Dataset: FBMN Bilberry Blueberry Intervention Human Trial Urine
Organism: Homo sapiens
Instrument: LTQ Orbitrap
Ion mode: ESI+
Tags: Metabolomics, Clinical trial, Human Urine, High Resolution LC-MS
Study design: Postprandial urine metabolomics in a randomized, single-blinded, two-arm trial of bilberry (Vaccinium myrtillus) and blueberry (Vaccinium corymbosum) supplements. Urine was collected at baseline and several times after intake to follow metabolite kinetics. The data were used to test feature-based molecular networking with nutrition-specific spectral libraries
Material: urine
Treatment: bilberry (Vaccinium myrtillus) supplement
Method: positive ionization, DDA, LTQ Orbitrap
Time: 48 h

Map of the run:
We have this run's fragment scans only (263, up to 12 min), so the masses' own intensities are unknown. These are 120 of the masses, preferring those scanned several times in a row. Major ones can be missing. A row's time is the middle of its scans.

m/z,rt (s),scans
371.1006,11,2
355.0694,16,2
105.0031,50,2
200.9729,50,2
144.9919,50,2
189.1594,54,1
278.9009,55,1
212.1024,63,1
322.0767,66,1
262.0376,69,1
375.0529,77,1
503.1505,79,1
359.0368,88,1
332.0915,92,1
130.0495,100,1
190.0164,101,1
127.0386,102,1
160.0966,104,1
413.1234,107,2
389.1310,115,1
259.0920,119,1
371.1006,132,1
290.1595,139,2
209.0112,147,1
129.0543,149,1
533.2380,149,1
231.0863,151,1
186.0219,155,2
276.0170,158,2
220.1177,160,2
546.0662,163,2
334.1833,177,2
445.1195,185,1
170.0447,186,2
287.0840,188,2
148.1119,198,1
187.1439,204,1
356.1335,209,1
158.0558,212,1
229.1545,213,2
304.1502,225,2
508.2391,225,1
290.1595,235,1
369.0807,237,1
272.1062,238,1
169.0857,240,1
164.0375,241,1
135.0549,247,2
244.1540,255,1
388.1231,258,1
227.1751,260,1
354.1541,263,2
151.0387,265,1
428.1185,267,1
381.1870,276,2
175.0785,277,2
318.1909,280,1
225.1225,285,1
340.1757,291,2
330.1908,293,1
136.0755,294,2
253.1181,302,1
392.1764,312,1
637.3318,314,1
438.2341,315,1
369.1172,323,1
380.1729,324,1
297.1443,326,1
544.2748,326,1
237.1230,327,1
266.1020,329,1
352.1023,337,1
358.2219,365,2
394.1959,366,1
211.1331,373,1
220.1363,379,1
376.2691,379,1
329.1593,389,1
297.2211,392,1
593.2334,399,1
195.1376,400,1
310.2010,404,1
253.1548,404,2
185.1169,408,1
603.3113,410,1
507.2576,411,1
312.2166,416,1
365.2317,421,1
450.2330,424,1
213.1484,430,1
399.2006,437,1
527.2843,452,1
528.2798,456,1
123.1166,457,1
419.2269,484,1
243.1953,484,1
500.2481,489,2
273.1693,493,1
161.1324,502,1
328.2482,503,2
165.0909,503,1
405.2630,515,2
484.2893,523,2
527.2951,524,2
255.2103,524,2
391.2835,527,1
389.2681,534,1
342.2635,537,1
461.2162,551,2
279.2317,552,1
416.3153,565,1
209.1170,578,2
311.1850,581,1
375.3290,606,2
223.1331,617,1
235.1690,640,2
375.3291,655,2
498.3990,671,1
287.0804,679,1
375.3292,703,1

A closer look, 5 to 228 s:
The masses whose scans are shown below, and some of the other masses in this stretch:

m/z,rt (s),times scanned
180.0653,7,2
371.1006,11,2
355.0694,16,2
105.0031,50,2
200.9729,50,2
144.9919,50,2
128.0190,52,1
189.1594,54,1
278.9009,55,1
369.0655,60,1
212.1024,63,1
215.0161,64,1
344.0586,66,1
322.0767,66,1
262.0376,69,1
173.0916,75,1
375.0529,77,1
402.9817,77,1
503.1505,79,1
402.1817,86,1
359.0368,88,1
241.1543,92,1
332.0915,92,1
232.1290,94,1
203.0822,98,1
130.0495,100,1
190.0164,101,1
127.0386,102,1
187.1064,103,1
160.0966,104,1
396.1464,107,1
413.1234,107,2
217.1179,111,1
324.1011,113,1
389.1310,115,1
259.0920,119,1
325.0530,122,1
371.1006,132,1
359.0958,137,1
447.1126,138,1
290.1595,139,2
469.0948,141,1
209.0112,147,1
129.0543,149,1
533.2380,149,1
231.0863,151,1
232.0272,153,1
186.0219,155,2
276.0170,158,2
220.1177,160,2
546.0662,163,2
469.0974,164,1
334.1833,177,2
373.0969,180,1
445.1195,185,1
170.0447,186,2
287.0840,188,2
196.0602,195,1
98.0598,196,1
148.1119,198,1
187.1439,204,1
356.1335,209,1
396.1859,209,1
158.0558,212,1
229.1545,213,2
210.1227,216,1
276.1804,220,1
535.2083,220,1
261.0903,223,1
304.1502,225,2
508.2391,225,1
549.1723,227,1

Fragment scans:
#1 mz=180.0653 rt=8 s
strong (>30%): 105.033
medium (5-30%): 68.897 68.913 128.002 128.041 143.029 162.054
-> Ion C9H10NO3+, likely [M+H]+ of C9H9NO3; structure open. Class: Benzene and substituted derivatives.
Chance of each structure for C9H9NO3 [M+H]+: Hippuric acid, O=C(O)CNC(=O)c1ccccc1: 0.28; none of these: 0.72
Assigned peaks: 162.054: C9H8NO2+; 105.033: C7H5O+

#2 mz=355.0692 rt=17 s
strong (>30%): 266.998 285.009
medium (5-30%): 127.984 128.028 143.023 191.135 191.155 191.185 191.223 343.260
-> Reads as siloxane background ion. A better scan would help confirm this.

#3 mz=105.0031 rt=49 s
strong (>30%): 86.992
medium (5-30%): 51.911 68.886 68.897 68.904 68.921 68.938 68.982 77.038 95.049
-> Reads as inorganic or metal-containing ion.

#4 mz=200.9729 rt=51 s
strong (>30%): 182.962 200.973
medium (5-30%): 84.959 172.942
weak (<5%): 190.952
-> Reads as inorganic or metal-containing ion.

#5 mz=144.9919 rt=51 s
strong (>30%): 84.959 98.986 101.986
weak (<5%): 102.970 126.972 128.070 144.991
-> Reads as inorganic or metal-containing ion.

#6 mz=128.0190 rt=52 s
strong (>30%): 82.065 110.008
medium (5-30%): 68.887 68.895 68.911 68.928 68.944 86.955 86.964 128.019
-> Reads as inorganic or metal-containing ion.

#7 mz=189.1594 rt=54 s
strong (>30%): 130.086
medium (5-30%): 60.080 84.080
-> Composition C9H21N2O2+; not identified further. Class: Carboxylic acids and derivatives.
Assigned peaks: 130.086: C6H12NO2+; 84.080: C5H10N+; 60.080: C3H10N+

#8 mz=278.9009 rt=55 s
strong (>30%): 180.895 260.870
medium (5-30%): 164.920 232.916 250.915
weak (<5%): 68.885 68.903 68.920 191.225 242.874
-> Reads as inorganic or metal-containing ion.

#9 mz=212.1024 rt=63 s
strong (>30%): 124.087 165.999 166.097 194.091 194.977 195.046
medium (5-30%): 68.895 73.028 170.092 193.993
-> Tentative composition C9H14N3O3+. Much of the strong signal is not assigned to this ion.

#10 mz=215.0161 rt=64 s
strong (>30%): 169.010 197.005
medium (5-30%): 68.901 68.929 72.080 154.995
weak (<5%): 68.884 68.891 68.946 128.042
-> [M+Na]+ of C6H8O7; best candidate, uncertain: Citric acid, O=C(O)CC(O)(CC(=O)O)C(=O)O. A better scan would help confirm this.
Chance of each structure for C6H8O7 [M+Na]+: Citric acid, O=C(O)CC(O)(CC(=O)O)C(=O)O: 0.52; none of these: 0.48
Assigned peaks: 197.005: C6H6NaO6+; 169.010: C5H6NaO5+; 154.995: C4H4NaO5+

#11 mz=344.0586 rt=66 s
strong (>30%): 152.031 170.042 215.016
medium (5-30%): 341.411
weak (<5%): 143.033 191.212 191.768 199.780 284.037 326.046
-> Ion C11H15NNaO10+, likely [M+Na]+ of C11H15NO10; structure open. Class: Carboxylic acids and derivatives.
Chance of each structure for C11H15NO10 [M+Na]+: O=C(O)CCC(NC(=O)CC(O)(CC(=O)O)C(=O)O)C(=O)O: 0.16; O=C(O)CCC(NC(=O)C(O)(CC(=O)O)CC(=O)O)C(=O)O: 0.05; NC(CCC(=O)OC(CC(=O)O)(CC(=O)O)C(=O)O)C(=O)O: 0.05; NC(CCC(=O)O)C(=O)OC(CC(=O)O)(CC(=O)O)C(=O)O: 0.04; none of these: 0.70
Assigned peaks: 326.046: C11H13NNaO9+; 215.016: C6H8NaO7+; 170.042: C5H9NNaO4+; 152.031: C5H7NNaO3+

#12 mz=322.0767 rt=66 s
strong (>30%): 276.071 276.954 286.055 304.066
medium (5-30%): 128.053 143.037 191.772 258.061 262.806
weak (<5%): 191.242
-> Comes out with scan 11, and the two masses fit one molecule, C11H15NO10, as [M+Na]+ there and [M+H]+ here. That would make the ion C11H16NO10+.
Assigned peaks: 304.066: C11H14NO9+; 286.055: C11H12NO8+; 276.071: C10H14NO8+; 258.061: C10H12NO7+

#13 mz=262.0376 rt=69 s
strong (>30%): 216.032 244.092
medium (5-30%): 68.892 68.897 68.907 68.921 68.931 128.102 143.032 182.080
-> [M+H]+ of C9H11NO6S; best candidate, uncertain: tyrosine O-sulfate, NC(Cc1ccc(OS(=O)(=O)O)cc1)C(=O)O. Class: Carboxylic acids and derivatives.
Chance of each structure for C9H11NO6S [M+H]+: tyrosine O-sulfate, NC(Cc1ccc(OS(=O)(=O)O)cc1)C(=O)O: 0.55; none of these: 0.45
Assigned peaks: 216.032: C8H10NO4S+; 182.080: C9H12NO3+

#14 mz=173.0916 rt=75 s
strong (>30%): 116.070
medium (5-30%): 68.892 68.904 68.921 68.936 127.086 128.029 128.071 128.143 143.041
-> [M+H]+ of C7H12N2O3; a weak lead is Glycyl-L-proline, NCC(=O)N1CCCC1C(=O)O or something close to it. Class: Carboxylic acids and derivatives.
Assigned peaks: 128.071: C6H10NO2+; 127.086: C6H11N2O+; 116.070: C5H10NO2+

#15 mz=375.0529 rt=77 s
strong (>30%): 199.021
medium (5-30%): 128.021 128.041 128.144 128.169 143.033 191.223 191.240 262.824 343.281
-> Tentative composition C12H16NaO12+. A better scan would help confirm this.
Assigned peaks: 199.021: C6H8NaO6+

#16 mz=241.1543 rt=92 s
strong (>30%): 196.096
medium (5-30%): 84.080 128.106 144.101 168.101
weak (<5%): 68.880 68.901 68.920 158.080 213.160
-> Composition C12H21N2O3+; not identified further.
Assigned peaks: 213.160: C11H21N2O2+; 196.096: C10H14NO3+; 168.101: C9H14NO2+; 144.101: C7H14NO2+; 128.106: C7H14NO+; 84.080: C5H10N+

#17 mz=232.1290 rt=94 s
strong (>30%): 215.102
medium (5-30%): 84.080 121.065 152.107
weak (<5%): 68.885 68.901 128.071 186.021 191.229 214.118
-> Ion C9H18N3O4+, likely [M+H]+ of C9H17N3O4; structure open.
Assigned peaks: 215.102: C9H15N2O4+; 214.118: C9H16N3O3+; 121.065: C8H9O+; 84.080: C5H10N+

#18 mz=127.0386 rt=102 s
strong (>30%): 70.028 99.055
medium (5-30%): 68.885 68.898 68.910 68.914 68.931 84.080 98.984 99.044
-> Losses from the precursor: CO to 99.044.

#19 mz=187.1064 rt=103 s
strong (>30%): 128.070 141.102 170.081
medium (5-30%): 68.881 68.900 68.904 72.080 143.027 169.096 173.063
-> Losses from the precursor: NH3 to 170.081, H2O to 169.096, CH2O2 to 141.102.

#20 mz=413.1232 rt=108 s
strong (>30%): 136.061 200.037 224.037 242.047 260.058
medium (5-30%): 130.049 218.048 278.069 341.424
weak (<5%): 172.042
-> Ion C15H21N6O6S+, likely [M+H]+ of C15H20N6O6S; structure open. Class: 5'-deoxyribonucleosides.
Chance of each structure for C15H20N6O6S [M+H]+: CC(=O)NC(CSCC1OC(n2cnc3c(N)ncnc32)C(O)C1O)C(=O)O (in silico): 0.19; none of these: 0.81
Assigned peaks: 260.058: C10H14NO5S+; 242.047: C10H12NO4S+; 224.037: C10H10NO3S+; 218.048: C8H12NO4S+; 200.037: C8H10NO3S+; 172.042: C7H10NO2S+; 136.061: C5H6N5+; 130.049: C5H8NO3+

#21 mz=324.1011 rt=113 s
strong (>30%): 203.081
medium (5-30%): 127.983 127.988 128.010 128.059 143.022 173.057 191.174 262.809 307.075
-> Ion C14H18N3O4S+, likely [M+H]+ of C14H17N3O4S; structure open.
Assigned peaks: 307.075: C14H15N2O4S+; 203.081: C11H11N2O2+; 128.010: C5H4O4+•

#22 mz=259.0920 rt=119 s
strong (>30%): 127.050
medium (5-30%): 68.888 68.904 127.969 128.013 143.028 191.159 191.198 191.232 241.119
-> Ion C10H15N2O6+, likely [M+H]+ of C10H14N2O6; structure open.
Assigned peaks: 127.050: C5H7N2O2+

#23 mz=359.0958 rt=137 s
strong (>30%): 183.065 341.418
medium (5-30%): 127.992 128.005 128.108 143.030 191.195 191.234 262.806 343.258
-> Losses from the precursor: C6H8O6 to 183.065.

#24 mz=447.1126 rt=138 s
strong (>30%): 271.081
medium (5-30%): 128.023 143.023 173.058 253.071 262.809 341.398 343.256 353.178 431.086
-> Losses from the precursor: C6H8O6 to 271.081.

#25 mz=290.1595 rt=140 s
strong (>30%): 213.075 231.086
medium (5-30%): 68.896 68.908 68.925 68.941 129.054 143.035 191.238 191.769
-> Composition C13H24NO6+; not identified further. Class: Fatty Acyls.
Assigned peaks: 231.086: C10H15O6+; 213.075: C10H13O5+; 129.054: C6H9O3+

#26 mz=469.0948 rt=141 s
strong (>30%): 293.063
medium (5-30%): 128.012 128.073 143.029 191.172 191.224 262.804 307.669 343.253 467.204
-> Losses from the precursor: C6H8O6 to 293.063.

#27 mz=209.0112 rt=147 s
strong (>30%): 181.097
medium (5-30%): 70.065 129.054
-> Losses from the precursor: SO3 to 129.054.

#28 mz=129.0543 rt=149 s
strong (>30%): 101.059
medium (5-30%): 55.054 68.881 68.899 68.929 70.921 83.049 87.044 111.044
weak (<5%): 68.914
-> Composition C6H9O3+; not identified further.
Assigned peaks: 111.044: C6H7O2+; 101.059: C5H9O2+; 87.044: C4H7O2+; 83.049: C5H7O+; 55.054: C4H7+

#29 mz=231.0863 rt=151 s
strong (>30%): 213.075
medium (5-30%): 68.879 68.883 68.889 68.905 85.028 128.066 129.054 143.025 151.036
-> Tentative composition C10H15O6+. Much of the strong signal is not assigned to this ion.

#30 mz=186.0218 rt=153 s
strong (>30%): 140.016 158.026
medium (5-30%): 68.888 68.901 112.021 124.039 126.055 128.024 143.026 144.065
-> Ion C7H8NO3S+, likely [M+H]+ of C7H7NO3S; structure open. A better scan would help confirm this.
Assigned peaks: 158.026: C6H8NO2S+; 140.016: C6H6NOS+; 126.055: C6H8NO2+; 124.039: C6H6NO2+; 112.021: C5H6NS+

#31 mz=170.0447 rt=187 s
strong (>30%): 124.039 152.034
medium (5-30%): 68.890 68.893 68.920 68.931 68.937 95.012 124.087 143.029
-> Composition C7H8NO4+; not identified further. A better scan would help confirm this. Much of the strong signal is not assigned to this ion.

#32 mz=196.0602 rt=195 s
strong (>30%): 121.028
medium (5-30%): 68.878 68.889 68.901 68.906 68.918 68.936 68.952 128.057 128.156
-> Composition C9H10NO4+; not identified further.
Assigned peaks: 121.028: C7H5O2+

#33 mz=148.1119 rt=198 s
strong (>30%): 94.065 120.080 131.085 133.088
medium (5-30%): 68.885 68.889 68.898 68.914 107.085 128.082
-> Composition C10H14N+; not identified further.
Assigned peaks: 131.085: C10H11+; 120.080: C8H10N+; 107.085: C8H11+; 94.065: C6H8N+

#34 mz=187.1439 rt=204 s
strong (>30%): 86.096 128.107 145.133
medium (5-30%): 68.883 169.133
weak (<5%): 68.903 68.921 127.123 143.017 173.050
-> N-(5-acetamidopentyl)acetamide, CC(=O)NCCCCCNC(C)=O; C9H18N2O2, [M+H]+. No standard was run.
Chance of each structure for C9H18N2O2 [M+H]+: N-(5-acetamidopentyl)acetamide, CC(=O)NCCCCCNC(C)=O: 0.97; none of these: 0.03
Assigned peaks: 169.133: C9H17N2O+; 145.133: C7H17N2O+; 128.107: C7H14NO+; 86.096: C5H12N+

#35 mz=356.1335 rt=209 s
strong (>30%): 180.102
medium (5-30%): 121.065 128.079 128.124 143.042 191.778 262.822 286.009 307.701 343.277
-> Losses from the precursor: C6H8O6 to 180.102.

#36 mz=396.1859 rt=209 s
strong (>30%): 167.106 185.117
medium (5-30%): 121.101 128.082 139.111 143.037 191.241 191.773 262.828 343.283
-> Ion C16H30NO10+, likely [M+NH4]+ of C16H26O10; structure open.
Assigned peaks: 185.117: C10H17O3+; 167.106: C10H15O2+; 139.111: C9H15O+; 121.101: C9H13+

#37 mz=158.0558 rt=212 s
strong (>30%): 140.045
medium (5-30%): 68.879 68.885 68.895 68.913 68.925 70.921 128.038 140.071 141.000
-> Ion C5H8N3O3+, likely [M+H]+ of C5H7N3O3; structure open. Much of the strong signal is not assigned to this ion.

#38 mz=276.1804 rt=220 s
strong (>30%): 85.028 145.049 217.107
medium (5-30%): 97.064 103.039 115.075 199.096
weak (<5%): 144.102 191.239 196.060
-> Lipid: CAR 6:0;O (C13H25NO5, [M+H]+).
Assigned peaks: 217.107: C10H17O5+; 199.096: C10H15O4+; 145.049: C6H9O4+; 115.075: C6H11O2+; 103.039: C4H7O3+; 97.064: C6H9O+; 85.028: C4H5O2+

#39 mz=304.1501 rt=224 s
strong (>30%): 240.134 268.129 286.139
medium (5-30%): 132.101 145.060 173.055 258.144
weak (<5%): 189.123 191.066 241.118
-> Composition C12H22N3O6+; not identified further.
Assigned peaks: 286.139: C12H20N3O5+; 268.129: C12H18N3O4+; 258.144: C11H20N3O4+; 241.118: C11H17N2O4+; 240.134: C11H18N3O3+; 173.055: C6H9N2O4+; 145.060: C5H9N2O3+; 132.101: C6H14NO2+

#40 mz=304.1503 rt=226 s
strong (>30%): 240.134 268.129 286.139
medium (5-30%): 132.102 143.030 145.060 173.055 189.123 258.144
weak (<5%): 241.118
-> Composition C12H22N3O6+; not identified further.
Assigned peaks: 286.139: C12H20N3O5+; 268.129: C12H18N3O4+; 258.144: C11H20N3O4+; 241.118: C11H17N2O4+; 240.134: C11H18N3O3+; 189.123: C8H17N2O3+; 173.055: C6H9N2O4+; 145.060: C5H9N2O3+; 132.102: C6H14NO2+

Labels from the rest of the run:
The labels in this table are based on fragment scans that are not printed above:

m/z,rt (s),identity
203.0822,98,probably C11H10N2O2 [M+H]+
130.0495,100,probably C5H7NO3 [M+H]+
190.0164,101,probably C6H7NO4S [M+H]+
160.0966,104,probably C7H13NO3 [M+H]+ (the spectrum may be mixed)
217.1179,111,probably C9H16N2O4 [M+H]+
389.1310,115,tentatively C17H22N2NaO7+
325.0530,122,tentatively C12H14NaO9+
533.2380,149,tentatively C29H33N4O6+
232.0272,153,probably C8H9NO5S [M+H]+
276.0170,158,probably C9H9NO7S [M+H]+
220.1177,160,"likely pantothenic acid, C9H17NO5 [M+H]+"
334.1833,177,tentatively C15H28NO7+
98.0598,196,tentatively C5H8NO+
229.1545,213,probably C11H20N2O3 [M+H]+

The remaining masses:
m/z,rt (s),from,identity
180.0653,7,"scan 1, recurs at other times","probably C9H9NO3 [M+H]+ (perhaps background, or a peak's tail)"
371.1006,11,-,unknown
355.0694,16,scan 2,probably a siloxane background ion
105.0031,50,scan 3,probably an inorganic or metal-containing ion
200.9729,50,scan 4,probably an inorganic or metal-containing ion
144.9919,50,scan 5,probably an inorganic or metal-containing ion
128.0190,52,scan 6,probably an inorganic or metal-containing ion
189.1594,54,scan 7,C9H21N2O2+
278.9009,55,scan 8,probably an inorganic or metal-containing ion
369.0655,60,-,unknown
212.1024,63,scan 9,tentatively C9H14N3O3+ (the spectrum may be mixed)
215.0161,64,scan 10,"tentatively Citric acid, C6H8O7 [M+Na]+"
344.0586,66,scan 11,probably C11H15NO10 [M+Na]+
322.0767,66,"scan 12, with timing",probably [M+H]+ of the molecule that gives 344.0586 (C11H15NO10)
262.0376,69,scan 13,"tentatively tyrosine O-sulfate, C9H11NO6S [M+H]+"
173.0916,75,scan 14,"tentatively Glycyl-L-proline or an isomer, C7H12N2O3 [M+H]+"
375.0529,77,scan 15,tentatively C12H16NaO12+
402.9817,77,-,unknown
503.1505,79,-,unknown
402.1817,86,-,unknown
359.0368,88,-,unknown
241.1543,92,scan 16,C12H21N2O3+
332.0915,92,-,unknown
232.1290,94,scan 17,probably C9H17N3O4 [M+H]+
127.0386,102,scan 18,unknown
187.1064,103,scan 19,unknown
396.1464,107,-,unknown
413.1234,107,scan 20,probably C15H20N6O6S [M+H]+
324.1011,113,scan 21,probably C14H17N3O4S [M+H]+
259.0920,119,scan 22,probably C10H14N2O6 [M+H]+
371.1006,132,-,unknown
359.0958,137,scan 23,unknown
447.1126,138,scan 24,unknown
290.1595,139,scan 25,C13H24NO6+
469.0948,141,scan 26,unknown
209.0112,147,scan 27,unknown
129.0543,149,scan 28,C6H9O3+
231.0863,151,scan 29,tentatively C10H15O6+ (the spectrum may be mixed)
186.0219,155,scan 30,probably C7H7NO3S [M+H]+
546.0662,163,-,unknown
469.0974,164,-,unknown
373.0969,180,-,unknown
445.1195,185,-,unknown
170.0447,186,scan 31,probably C7H8NO4+ (the spectrum may be mixed)
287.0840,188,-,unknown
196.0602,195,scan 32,C9H10NO4+
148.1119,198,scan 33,C10H14N+
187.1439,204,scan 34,"N-(5-acetamidopentyl)acetamide, C9H18N2O2 [M+H]+"
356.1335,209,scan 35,unknown
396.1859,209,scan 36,probably C16H26O10 [M+NH4]+
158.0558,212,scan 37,probably C5H7N3O3 [M+H]+ (the spectrum may be mixed)
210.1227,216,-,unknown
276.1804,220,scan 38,"CAR 6:0;O, C13H25NO5 [M+H]+"
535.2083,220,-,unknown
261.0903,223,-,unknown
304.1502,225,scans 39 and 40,C12H22N3O6+
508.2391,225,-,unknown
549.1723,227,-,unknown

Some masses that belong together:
- At 66 s, 2 masses probably come from one molecule, C11H15NO10: 344.0586 [M+Na]+ and 322.0767 [M+H]+.